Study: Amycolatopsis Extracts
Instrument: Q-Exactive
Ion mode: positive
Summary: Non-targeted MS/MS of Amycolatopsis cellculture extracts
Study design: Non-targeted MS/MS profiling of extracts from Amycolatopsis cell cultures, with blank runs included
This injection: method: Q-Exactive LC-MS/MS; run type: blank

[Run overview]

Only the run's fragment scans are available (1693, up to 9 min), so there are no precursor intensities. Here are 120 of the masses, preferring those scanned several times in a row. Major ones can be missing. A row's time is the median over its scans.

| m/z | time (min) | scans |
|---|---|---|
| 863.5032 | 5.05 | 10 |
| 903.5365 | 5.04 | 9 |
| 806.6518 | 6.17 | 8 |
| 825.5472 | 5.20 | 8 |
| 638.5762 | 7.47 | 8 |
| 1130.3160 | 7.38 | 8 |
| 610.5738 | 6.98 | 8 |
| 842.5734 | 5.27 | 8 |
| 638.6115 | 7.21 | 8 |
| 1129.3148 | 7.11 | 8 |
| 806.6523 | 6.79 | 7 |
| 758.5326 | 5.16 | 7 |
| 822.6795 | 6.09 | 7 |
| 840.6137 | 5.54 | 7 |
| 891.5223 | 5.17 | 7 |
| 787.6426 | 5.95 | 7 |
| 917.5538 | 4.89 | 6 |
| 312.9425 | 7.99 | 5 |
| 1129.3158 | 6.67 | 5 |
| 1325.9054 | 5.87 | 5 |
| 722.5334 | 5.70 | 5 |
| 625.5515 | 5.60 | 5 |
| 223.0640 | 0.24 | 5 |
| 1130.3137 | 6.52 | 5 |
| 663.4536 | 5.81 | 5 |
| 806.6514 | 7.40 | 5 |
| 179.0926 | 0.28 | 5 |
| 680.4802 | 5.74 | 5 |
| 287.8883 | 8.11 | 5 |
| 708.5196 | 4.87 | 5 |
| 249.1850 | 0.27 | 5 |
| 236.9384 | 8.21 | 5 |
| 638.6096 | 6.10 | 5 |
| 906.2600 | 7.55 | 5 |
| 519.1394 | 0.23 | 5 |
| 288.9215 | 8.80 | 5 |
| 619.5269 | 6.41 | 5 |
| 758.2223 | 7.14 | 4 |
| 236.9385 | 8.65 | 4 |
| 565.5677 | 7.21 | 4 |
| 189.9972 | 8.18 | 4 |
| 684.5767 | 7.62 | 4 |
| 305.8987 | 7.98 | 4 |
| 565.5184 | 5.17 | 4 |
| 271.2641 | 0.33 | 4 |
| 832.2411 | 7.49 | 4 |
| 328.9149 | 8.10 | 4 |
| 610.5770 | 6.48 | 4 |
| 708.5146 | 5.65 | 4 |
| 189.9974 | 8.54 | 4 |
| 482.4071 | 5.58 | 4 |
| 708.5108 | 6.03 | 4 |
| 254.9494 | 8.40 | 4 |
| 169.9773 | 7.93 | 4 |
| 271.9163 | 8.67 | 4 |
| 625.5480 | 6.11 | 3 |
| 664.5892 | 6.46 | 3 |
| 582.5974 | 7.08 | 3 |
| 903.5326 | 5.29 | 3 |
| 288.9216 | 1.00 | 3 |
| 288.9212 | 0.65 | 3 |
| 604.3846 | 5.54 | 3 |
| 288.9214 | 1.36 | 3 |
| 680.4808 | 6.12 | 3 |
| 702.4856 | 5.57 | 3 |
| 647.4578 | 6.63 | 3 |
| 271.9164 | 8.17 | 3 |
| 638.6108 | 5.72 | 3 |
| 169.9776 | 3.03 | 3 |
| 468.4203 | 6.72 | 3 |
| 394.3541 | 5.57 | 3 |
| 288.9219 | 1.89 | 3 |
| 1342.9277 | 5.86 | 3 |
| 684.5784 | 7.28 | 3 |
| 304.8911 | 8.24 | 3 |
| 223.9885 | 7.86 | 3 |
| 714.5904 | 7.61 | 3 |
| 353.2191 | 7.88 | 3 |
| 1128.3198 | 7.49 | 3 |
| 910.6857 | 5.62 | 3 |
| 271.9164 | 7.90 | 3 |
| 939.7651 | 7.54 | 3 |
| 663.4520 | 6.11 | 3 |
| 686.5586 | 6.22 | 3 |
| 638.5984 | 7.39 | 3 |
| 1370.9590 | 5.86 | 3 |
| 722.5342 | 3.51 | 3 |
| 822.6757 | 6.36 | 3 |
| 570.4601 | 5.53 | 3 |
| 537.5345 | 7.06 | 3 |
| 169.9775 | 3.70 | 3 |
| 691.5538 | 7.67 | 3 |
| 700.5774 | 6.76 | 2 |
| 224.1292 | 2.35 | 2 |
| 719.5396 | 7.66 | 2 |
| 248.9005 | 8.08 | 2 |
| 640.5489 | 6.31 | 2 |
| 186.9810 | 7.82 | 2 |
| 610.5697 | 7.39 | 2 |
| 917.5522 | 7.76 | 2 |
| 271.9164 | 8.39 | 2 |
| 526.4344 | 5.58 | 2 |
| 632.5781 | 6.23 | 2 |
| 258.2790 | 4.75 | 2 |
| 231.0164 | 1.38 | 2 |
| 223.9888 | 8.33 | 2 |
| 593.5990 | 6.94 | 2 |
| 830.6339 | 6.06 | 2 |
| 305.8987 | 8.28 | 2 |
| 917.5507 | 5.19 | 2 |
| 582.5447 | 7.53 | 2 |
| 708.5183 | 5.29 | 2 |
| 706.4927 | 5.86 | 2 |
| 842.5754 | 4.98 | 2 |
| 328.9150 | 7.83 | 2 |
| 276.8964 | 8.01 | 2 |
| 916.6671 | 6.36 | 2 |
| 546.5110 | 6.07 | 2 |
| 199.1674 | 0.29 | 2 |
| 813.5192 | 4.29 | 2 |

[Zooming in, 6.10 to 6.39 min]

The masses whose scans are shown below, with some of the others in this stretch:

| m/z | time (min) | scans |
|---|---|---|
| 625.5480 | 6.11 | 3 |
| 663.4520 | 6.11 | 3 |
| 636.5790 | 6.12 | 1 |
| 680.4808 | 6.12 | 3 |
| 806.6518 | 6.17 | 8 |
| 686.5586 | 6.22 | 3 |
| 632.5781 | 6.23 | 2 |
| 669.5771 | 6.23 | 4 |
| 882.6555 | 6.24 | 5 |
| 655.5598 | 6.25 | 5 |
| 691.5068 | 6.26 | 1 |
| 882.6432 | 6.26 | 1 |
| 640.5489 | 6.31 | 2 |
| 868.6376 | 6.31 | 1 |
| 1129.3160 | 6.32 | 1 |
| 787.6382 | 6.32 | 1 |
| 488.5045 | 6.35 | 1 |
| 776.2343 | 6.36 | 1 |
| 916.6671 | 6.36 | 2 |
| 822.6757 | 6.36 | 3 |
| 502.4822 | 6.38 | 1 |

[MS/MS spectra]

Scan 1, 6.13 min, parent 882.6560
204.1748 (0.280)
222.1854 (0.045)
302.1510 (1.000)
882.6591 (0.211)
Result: Ion formula probably C44H93NNaO14+. Another ion of the same compound would help confirm this.

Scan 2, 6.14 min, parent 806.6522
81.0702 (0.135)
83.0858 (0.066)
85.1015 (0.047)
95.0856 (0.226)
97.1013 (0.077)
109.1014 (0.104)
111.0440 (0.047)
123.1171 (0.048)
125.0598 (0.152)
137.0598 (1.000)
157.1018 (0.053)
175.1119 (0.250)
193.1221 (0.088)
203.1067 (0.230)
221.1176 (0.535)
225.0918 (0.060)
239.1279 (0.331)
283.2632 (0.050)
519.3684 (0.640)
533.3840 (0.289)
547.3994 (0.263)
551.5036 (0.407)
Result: C48H88NO8+; most likely C48H84O8 as [M+NH4]+. No structure assigned. Likely class: Glycerolipids.
Annotated peaks:
m/z 551.5036 C35H67O4+
m/z 547.3994 C33H55O6+
m/z 533.3840 C32H53O6+
m/z 519.3684 C31H51O6+
m/z 283.2632 C18H35O2+
m/z 239.1279 C13H19O4+
m/z 225.0918 C15H13O2+
m/z 221.1176 C13H17O3+
m/z 203.1067 C13H15O2+
m/z 193.1221 C12H17O2+
m/z 175.1119 C12H15O+
m/z 157.1018 C12H13+
m/z 137.0598 C8H9O2+
m/z 125.0598 C7H9O2+
m/z 123.1171 C9H15+
m/z 111.0440 C6H7O2+
m/z 109.1014 C8H13+
m/z 97.1013 C7H13+
m/z 95.0856 C7H11+
m/z 85.1015 C6H13+
m/z 83.0858 C6H11+
m/z 81.0702 C6H9+

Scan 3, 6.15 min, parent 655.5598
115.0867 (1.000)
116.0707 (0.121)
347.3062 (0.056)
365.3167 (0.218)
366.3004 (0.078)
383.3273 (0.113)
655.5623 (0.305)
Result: C38H75N2O6+; most likely C38H74N2O6 as [M+H]+. No structure assigned. Likely class: Carboxylic acids and derivatives.
Annotated peaks:
m/z 655.5623 precursor
m/z 383.3273 C22H43N2O3+
m/z 366.3004 C22H40NO3+
m/z 365.3167 C22H41N2O2+
m/z 347.3062 C22H39N2O+
m/z 116.0707 C5H10NO2+
m/z 115.0867 C5H11N2O+
Chance of each structure for C38H74N2O6 [M+H]+:
CC(C)CCCCCCCCCCCC(CC(=O)NC(CCCN)C(=O)O)OC(=O)CC(O)CCCCCCCCCCC(C)C (in silico) 9%
CC(C)CCCCCCCCCCCC(O)CC(=O)NC(CCCNC(=O)CC(O)CCCCCCCCCCC(C)C)C(=O)O (in silico) 3%
other 88%

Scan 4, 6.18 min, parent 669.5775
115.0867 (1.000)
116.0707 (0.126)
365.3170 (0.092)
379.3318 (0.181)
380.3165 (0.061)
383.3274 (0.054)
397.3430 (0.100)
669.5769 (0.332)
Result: C39H77N2O6+; most likely C39H76N2O6 as [M+H]+. No structure assigned.
Annotated peaks:
m/z 669.5769 precursor
m/z 397.3430 C23H45N2O3+
m/z 383.3274 C22H43N2O3+
m/z 380.3165 C23H42NO3+
m/z 379.3318 C23H43N2O2+
m/z 116.0707 C5H10NO2+
m/z 115.0867 C5H11N2O+
Chance of each structure for C39H76N2O6 [M+H]+:
CCCCCCCCCCCCCCCC(CC(=O)NC(CCCN)C(=O)O)OC(=O)CC(O)CCCCCCCCCCCCC (in silico) 6%
CC(C)CCCCCCCCCCCC(O)CC(=O)OC(CCCCCCCCCCCC(C)C)CC(=O)NC(CCCN)C(=O)O (in silico) 4%
other 90%

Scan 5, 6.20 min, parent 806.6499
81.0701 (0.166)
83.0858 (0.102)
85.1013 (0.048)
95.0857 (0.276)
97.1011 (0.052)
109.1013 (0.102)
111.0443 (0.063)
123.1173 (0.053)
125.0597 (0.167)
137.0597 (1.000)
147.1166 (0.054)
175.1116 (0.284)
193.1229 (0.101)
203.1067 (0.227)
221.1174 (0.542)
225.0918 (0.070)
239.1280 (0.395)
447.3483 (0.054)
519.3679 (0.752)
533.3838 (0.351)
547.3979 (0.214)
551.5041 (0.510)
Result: C48H88NO8+; most likely C48H84O8 as [M+NH4]+. No structure assigned. Likely class: Glycerolipids.
Annotated peaks:
m/z 551.5041 C35H67O4+
m/z 547.3979 C33H55O6+
m/z 533.3838 C32H53O6+
m/z 519.3679 C31H51O6+
m/z 447.3483 C28H47O4+
m/z 239.1280 C13H19O4+
m/z 225.0918 C15H13O2+
m/z 221.1174 C13H17O3+
m/z 203.1067 C13H15O2+
m/z 193.1229 C12H17O2+
m/z 175.1116 C12H15O+
m/z 147.1166 C11H15+
m/z 137.0597 C8H9O2+
m/z 125.0597 C7H9O2+
m/z 123.1173 C9H15+
m/z 111.0443 C6H7O2+
m/z 109.1013 C8H13+
m/z 97.1011 C7H13+
m/z 95.0857 C7H11+
m/z 85.1013 C6H13+
m/z 83.0858 C6H11+
m/z 81.0701 C6H9+

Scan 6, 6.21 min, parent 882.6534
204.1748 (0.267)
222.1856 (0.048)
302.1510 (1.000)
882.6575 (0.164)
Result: Ion formula C44H93NNaO14+; adduct and structure open. Another ion of the same compound would help confirm this.

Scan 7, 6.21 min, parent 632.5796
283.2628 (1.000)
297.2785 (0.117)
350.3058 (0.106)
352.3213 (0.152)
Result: C37H78NO6+; most likely C37H74O6 as [M+NH4]+. No structure assigned.
Annotated peaks:
m/z 297.2785 C19H37O2+
m/z 283.2628 C18H35O2+
Chance of each structure for C37H74O6 [M+NH4]+:
CCCCCCCCCCCCCCCCCCCCCCCCCCCCC(=O)OCCOCCOCCOCCO (in silico) 14%
CCCCCCCCCCCCCCCC(=O)OCCOCCOCCOCCOCCCCCCCCCCCCC 9%
other 77%

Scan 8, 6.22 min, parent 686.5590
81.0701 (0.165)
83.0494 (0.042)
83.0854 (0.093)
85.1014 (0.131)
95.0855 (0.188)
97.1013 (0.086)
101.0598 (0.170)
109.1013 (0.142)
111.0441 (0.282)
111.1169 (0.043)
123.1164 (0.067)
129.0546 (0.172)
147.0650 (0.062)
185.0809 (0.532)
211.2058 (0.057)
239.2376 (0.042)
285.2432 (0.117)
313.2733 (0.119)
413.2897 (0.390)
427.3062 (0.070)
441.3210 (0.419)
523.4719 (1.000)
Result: Ion formula probably C39H76NO8+.
Annotated peaks:
m/z 523.4719 C33H63O4+
m/z 441.3210 C25H45O6+
m/z 427.3062 C24H43O6+
m/z 413.2897 C23H41O6+
m/z 313.2733 C19H37O3+
m/z 285.2432 C17H33O3+
m/z 239.2376 C16H31O+
m/z 211.2058 C14H27O+
m/z 185.0809 C9H13O4+
m/z 147.0650 C6H11O4+
m/z 129.0546 C6H9O3+
m/z 123.1164 C9H15+
m/z 111.1169 C8H15+
m/z 111.0441 C6H7O2+
m/z 109.1013 C8H13+
m/z 101.0598 C5H9O2+
m/z 97.1013 C7H13+
m/z 95.0855 C7H11+
m/z 85.1014 C6H13+
m/z 83.0854 C6H11+
m/z 83.0494 C5H7O+
m/z 81.0701 C6H9+

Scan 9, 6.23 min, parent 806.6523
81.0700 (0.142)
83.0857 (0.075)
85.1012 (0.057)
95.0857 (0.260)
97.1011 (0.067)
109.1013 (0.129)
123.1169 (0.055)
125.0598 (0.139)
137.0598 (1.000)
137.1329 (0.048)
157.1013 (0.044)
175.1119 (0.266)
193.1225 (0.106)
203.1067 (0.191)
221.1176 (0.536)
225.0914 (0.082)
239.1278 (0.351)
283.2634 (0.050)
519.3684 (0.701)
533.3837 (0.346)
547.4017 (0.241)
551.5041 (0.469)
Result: C48H88NO8+; most likely C48H84O8 as [M+NH4]+. No structure assigned. Likely class: Glycerolipids.
Annotated peaks:
m/z 551.5041 C35H67O4+
m/z 547.4017 C33H55O6+
m/z 533.3837 C32H53O6+
m/z 519.3684 C31H51O6+
m/z 283.2634 C18H35O2+
m/z 239.1278 C13H19O4+
m/z 225.0914 C15H13O2+
m/z 221.1176 C13H17O3+
m/z 203.1067 C13H15O2+
m/z 193.1225 C12H17O2+
m/z 175.1119 C12H15O+
m/z 157.1013 C12H13+
m/z 137.1329 C10H17+
m/z 137.0598 C8H9O2+
m/z 125.0598 C7H9O2+
m/z 123.1169 C9H15+
m/z 109.1013 C8H13+
m/z 97.1011 C7H13+
m/z 95.0857 C7H11+
m/z 85.1012 C6H13+
m/z 83.0857 C6H11+
m/z 81.0700 C6H9+

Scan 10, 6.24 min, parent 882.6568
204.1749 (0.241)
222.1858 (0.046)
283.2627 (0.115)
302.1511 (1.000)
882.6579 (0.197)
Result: Ion formula probably C44H93NNaO14+. Another ion of the same compound would help confirm this.
Annotated peaks:
m/z 882.6579 precursor
m/z 283.2627 C18H35O2+
m/z 222.1858 C14H24NO+
m/z 204.1749 C14H22N+

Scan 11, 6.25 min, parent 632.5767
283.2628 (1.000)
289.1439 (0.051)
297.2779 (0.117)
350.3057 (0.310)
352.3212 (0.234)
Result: C37H78NO6+; most likely C37H74O6 as [M+NH4]+. No structure assigned. A better scan would help confirm this.
Annotated peaks:
m/z 297.2779 C19H37O2+
m/z 283.2628 C18H35O2+
Chance of each structure for C37H74O6 [M+NH4]+:
CCCCCCCCCCCCCCCCCCCCCCCCCCCCC(=O)OCCOCCOCCOCCO (in silico) 10%
CCCCCCCCCCCCCCCC(=O)OCCOCCOCCOCCOCCCCCCCCCCCCC 6%
other 84%

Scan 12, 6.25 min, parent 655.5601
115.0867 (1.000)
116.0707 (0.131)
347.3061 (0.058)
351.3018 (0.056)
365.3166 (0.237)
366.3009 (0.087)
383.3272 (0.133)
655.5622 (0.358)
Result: C38H75N2O6+; most likely C38H74N2O6 as [M+H]+. No structure assigned. Likely class: Carboxylic acids and derivatives.
Annotated peaks:
m/z 655.5622 precursor
m/z 383.3272 C22H43N2O3+
m/z 366.3009 C22H40NO3+
m/z 365.3166 C22H41N2O2+
m/z 347.3061 C22H39N2O+
m/z 116.0707 C5H10NO2+
m/z 115.0867 C5H11N2O+
Chance of each structure for C38H74N2O6 [M+H]+:
CC(C)CCCCCCCCCCCC(CC(=O)NC(CCCN)C(=O)O)OC(=O)CC(O)CCCCCCCCCCC(C)C (in silico) 9%
CC(C)CCCCCCCCCCCC(O)CC(=O)NC(CCCNC(=O)CC(O)CCCCCCCCCCC(C)C)C(=O)O (in silico) 3%
other 88%

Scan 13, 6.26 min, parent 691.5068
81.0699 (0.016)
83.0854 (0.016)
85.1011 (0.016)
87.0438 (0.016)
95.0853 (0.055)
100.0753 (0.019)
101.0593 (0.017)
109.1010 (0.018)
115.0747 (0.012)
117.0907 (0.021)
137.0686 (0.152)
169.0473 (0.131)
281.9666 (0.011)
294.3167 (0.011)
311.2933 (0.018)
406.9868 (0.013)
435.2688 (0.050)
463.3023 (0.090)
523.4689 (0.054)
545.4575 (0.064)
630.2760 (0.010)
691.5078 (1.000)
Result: Ion formula C39H72NaO8+; adduct and structure open. Likely class: Glycerolipids. Another ion of the same compound would help confirm this.
Annotated peaks:
m/z 691.5078 precursor
m/z 463.3023 C25H44NaO6+
m/z 435.2688 C23H40NaO6+
m/z 311.2933 C20H39O2+
m/z 169.0473 C6H10NaO4+
m/z 117.0907 C6H13O2+
m/z 115.0747 C6H11O2+
m/z 109.1010 C8H13+
m/z 101.0593 C5H9O2+
m/z 95.0853 C7H11+
m/z 87.0438 C4H7O2+
m/z 85.1011 C6H13+
m/z 83.0854 C6H11+
m/z 81.0699 C6H9+

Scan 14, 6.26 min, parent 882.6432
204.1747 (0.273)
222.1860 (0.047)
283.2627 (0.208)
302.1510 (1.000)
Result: Ion formula probably C44H93NNaO14+. Another ion of the same compound would help confirm this.
Annotated peaks:
m/z 283.2627 C18H35O2+
m/z 222.1860 C14H24NO+

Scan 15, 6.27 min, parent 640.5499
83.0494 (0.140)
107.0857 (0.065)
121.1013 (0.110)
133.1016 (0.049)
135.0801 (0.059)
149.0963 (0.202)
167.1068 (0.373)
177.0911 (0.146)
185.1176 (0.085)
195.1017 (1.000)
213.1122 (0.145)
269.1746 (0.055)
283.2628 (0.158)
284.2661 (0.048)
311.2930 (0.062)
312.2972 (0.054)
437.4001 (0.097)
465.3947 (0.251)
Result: C38H74NO6+; most likely C38H70O6 as [M+NH4]+. No structure assigned.
Annotated peaks:
m/z 465.3947 C29H53O4+
m/z 437.4001 C28H53O3+
m/z 311.2930 C20H39O2+
m/z 283.2628 C18H35O2+
m/z 269.1746 C15H25O4+
m/z 213.1122 C11H17O4+
m/z 195.1017 C11H15O3+
m/z 185.1176 C10H17O3+
m/z 177.0911 C11H13O2+
m/z 167.1068 C10H15O2+
m/z 149.0963 C10H13O+
m/z 135.0801 C9H11O+
m/z 133.1016 C10H13+
m/z 121.1013 C9H13+
m/z 107.0857 C8H11+
m/z 83.0494 C5H7O+

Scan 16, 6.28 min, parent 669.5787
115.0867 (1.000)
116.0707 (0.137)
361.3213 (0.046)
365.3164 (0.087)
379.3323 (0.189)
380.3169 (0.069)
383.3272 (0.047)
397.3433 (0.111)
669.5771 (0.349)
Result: C39H77N2O6+; most likely C39H76N2O6 as [M+H]+. No structure assigned. Likely class: Carboxylic acids and derivatives.
Annotated peaks:
m/z 669.5771 precursor
m/z 397.3433 C23H45N2O3+
m/z 383.3272 C22H43N2O3+
m/z 380.3169 C23H42NO3+
m/z 379.3323 C23H43N2O2+
m/z 361.3213 C23H41N2O+
m/z 116.0707 C5H10NO2+
m/z 115.0867 C5H11N2O+
Chance of each structure for C39H76N2O6 [M+H]+:
CCCCCCCCCCCCCCCC(CC(=O)NC(CCCN)C(=O)O)OC(=O)CC(O)CCCCCCCCCCCCC (in silico) 6%
CC(C)CCCCCCCCCCCC(O)CC(=O)OC(CCCCCCCCCCCC(C)C)CC(=O)NC(CCCN)C(=O)O (in silico) 4%
other 90%

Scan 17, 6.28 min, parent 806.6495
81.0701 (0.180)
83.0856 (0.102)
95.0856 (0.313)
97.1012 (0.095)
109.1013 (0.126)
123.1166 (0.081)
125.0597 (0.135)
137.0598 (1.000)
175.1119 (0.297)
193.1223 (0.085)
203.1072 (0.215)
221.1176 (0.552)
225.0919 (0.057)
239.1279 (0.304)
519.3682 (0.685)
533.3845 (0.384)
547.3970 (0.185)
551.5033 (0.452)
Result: C48H88NO8+; most likely C48H84O8 as [M+NH4]+. No structure assigned. Likely class: Glycerolipids.
Annotated peaks:
m/z 551.5033 C35H67O4+
m/z 547.3970 C33H55O6+
m/z 533.3845 C32H53O6+
m/z 519.3682 C31H51O6+
m/z 239.1279 C13H19O4+
m/z 225.0919 C15H13O2+
m/z 221.1176 C13H17O3+
m/z 203.1072 C13H15O2+
m/z 193.1223 C12H17O2+
m/z 175.1119 C12H15O+
m/z 137.0598 C8H9O2+
m/z 125.0597 C7H9O2+
m/z 123.1166 C9H15+
m/z 109.1013 C8H13+
m/z 97.1012 C7H13+
m/z 95.0856 C7H11+
m/z 83.0856 C6H11+
m/z 81.0701 C6H9+

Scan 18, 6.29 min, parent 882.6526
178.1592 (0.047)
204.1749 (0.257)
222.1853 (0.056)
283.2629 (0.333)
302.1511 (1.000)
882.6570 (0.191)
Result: Ion formula probably C44H93NNaO14+. Another ion of the same compound would help confirm this.
Annotated peaks:
m/z 882.6570 precursor
m/z 283.2629 C18H35O2+
m/z 178.1592 C12H20N+

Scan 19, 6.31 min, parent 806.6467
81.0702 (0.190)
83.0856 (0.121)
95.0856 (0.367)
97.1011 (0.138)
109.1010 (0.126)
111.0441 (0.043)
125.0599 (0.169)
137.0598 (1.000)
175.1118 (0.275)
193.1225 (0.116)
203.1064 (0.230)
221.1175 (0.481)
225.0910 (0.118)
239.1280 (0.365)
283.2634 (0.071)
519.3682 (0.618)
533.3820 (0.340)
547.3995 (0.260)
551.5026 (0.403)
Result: C48H88NO8+; most likely C48H84O8 as [M+NH4]+. No structure assigned. Likely class: Glycerolipids.
Annotated peaks:
m/z 551.5026 C35H67O4+
m/z 547.3995 C33H55O6+
m/z 533.3820 C32H53O6+
m/z 519.3682 C31H51O6+
m/z 283.2634 C18H35O2+
m/z 239.1280 C13H19O4+
m/z 225.0910 C15H13O2+
m/z 221.1175 C13H17O3+
m/z 203.1064 C13H15O2+
m/z 193.1225 C12H17O2+
m/z 175.1118 C12H15O+
m/z 137.0598 C8H9O2+
m/z 125.0599 C7H9O2+
m/z 111.0441 C6H7O2+
m/z 109.1010 C8H13+
m/z 97.1011 C7H13+
m/z 95.0856 C7H11+
m/z 83.0856 C6H11+
m/z 81.0702 C6H9+

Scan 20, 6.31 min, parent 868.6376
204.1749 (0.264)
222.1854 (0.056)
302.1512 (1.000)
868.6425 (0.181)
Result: Ion formula probably C43H91NNaO14+. Another ion of the same compound would help confirm this.
Annotated peaks:
m/z 868.6425 precursor
m/z 204.1749 C14H22N+

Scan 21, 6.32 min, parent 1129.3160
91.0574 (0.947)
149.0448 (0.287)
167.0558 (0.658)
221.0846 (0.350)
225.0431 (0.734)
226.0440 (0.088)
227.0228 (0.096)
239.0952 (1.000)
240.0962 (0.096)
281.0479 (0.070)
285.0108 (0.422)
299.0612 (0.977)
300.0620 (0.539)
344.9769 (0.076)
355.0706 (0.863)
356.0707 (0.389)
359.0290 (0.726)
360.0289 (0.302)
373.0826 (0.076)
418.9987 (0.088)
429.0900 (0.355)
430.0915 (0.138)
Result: Reads as siloxane background ion.

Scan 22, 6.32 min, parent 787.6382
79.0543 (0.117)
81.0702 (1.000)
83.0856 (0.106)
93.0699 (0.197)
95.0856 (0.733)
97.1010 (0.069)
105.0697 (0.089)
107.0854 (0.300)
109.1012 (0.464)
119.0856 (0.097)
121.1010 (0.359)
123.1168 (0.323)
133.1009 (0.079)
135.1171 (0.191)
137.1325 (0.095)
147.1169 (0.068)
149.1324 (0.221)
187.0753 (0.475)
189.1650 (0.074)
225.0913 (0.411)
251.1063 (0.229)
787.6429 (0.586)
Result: C56H83O2+; most likely C56H82O2 as [M+H]+. No structure assigned. Likely class: Prenol lipids.
Annotated peaks:
m/z 787.6429 precursor
m/z 251.1063 C17H15O2+
m/z 225.0913 C15H13O2+
m/z 189.1650 C14H21+
m/z 187.0753 C12H11O2+
m/z 149.1324 C11H17+
m/z 147.1169 C11H15+
m/z 137.1325 C10H17+
m/z 135.1171 C10H15+
m/z 133.1009 C10H13+
m/z 123.1168 C9H15+
m/z 121.1010 C9H13+
m/z 119.0856 C9H11+
m/z 109.1012 C8H13+
m/z 107.0854 C8H11+
m/z 105.0697 C8H9+
m/z 97.1010 C7H13+
m/z 95.0856 C7H11+
m/z 93.0699 C7H9+
m/z 83.0856 C6H11+
m/z 81.0702 C6H9+
m/z 79.0543 C6H7+
Chance of each structure for C56H82O2 [M+H]+:
beta-dihydromenaquinone-9, CC(C)=CCCC(C)=CCCC(C)=CCCC(C)=CCCC(C)=CCCC(C)=CCCC(C)=CCCC(C)CCCC(C)=CCC1=C(C)C(=O)c2ccccc2C1=O 16%
other 84%

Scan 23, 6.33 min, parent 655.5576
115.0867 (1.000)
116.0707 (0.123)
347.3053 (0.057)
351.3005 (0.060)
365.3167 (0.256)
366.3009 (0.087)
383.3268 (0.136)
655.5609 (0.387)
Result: C38H75N2O6+; most likely C38H74N2O6 as [M+H]+. No structure assigned. Likely class: Carboxylic acids and derivatives.
Annotated peaks:
m/z 655.5609 precursor
m/z 383.3268 C22H43N2O3+
m/z 366.3009 C22H40NO3+
m/z 365.3167 C22H41N2O2+
m/z 351.3005 C21H39N2O2+
m/z 347.3053 C22H39N2O+
m/z 116.0707 C5H10NO2+
m/z 115.0867 C5H11N2O+
Chance of each structure for C38H74N2O6 [M+H]+:
CC(C)CCCCCCCCCCCC(CC(=O)NC(CCCN)C(=O)O)OC(=O)CC(O)CCCCCCCCCCC(C)C (in silico) 9%
CC(C)CCCCCCCCCCCC(O)CC(=O)NC(CCCNC(=O)CC(O)CCCCCCCCCCC(C)C)C(=O)O (in silico) 3%
other 88%

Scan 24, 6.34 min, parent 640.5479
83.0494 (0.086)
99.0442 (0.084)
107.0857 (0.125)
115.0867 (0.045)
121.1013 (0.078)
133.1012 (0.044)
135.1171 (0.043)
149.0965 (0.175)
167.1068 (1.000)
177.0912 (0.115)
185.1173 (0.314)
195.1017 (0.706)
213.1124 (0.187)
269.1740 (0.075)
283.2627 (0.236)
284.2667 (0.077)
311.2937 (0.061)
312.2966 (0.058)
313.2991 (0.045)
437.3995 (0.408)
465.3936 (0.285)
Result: C38H74NO6+; most likely C38H70O6 as [M+NH4]+. No structure assigned. A better scan would help confirm this.
Annotated peaks:
m/z 465.3936 C29H53O4+
m/z 437.3995 C28H53O3+
m/z 311.2937 C20H39O2+
m/z 283.2627 C18H35O2+
m/z 269.1740 C15H25O4+
m/z 213.1124 C11H17O4+
m/z 195.1017 C11H15O3+
m/z 185.1173 C10H17O3+
m/z 177.0912 C11H13O2+
m/z 167.1068 C10H15O2+
m/z 149.0965 C10H13O+
m/z 135.1171 C10H15+
m/z 133.1012 C10H13+
m/z 121.1013 C9H13+
m/z 107.0857 C8H11+
m/z 99.0442 C5H7O2+
m/z 83.0494 C5H7O+

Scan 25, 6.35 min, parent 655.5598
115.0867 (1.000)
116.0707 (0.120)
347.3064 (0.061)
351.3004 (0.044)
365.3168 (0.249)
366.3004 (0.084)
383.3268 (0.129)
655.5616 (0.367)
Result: C38H75N2O6+; most likely C38H74N2O6 as [M+H]+. No structure assigned. Likely class: Carboxylic acids and derivatives.
Annotated peaks:
m/z 655.5616 precursor
m/z 383.3268 C22H43N2O3+
m/z 366.3004 C22H40NO3+
m/z 365.3168 C22H41N2O2+
m/z 351.3004 C21H39N2O2+
m/z 347.3064 C22H39N2O+
m/z 116.0707 C5H10NO2+
m/z 115.0867 C5H11N2O+
Chance of each structure for C38H74N2O6 [M+H]+:
CC(C)CCCCCCCCCCCC(CC(=O)NC(CCCN)C(=O)O)OC(=O)CC(O)CCCCCCCCCCC(C)C (in silico) 9%
CC(C)CCCCCCCCCCCC(O)CC(=O)NC(CCCNC(=O)CC(O)CCCCCCCCCCC(C)C)C(=O)O (in silico) 3%
other 88%

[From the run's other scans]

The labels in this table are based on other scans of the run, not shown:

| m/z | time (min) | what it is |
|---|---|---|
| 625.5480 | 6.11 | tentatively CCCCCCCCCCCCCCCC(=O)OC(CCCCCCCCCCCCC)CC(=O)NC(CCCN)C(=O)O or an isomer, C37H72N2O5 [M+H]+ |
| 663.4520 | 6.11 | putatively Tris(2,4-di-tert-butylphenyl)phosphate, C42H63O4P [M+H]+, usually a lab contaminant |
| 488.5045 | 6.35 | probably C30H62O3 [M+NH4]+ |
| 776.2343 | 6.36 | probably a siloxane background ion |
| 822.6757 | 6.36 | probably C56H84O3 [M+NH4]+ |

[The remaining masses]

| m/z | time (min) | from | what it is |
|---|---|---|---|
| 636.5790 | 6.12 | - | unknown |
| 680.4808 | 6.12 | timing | probably [M+NH4]+ of the molecule that gives 663.4520 (putatively Tris(2,4-di-tert-butylphenyl)phosphate), usually a lab contaminant |
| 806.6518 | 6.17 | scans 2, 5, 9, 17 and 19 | probably C48H84O8 [M+NH4]+ |
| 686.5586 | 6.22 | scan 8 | tentatively C39H76NO8+ |
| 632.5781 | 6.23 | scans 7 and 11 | probably C37H74O6 [M+NH4]+ |
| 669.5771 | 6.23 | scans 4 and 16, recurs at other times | probably C39H76N2O6 [M+H]+ (perhaps background, or a peak's tail) |
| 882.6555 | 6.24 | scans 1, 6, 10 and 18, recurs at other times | tentatively C44H93NNaO14+ (perhaps background, or a peak's tail) |
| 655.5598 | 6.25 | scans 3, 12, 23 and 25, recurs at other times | probably C38H74N2O6 [M+H]+ (perhaps background, or a peak's tail) |
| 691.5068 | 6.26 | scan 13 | probably C39H72NaO8+ |
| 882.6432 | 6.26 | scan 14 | tentatively C44H93NNaO14+ |
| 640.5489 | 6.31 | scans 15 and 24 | probably C38H70O6 [M+NH4]+ |
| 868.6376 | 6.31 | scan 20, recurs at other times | tentatively C43H91NNaO14+ (perhaps background, or a peak's tail) |
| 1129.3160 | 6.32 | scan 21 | probably a siloxane background ion |
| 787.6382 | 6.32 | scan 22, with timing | probably [M+H-H2O]+ of the molecule that gives 822.6757 (C56H84O3) |
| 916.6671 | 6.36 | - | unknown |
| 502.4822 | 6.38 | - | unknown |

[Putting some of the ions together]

- At 6.11 min, 2 masses probably come from one molecule, putatively Tris(2,4-di-tert-butylphenyl)phosphate (C42H63O4P), usually a lab contaminant: 663.4520 [M+H]+ and 680.4808 [M+NH4]+.
- At 6.36 min, 2 masses probably come from one molecule, C56H84O3: 822.6757 [M+NH4]+ and 787.6382 [M+H-H2O]+.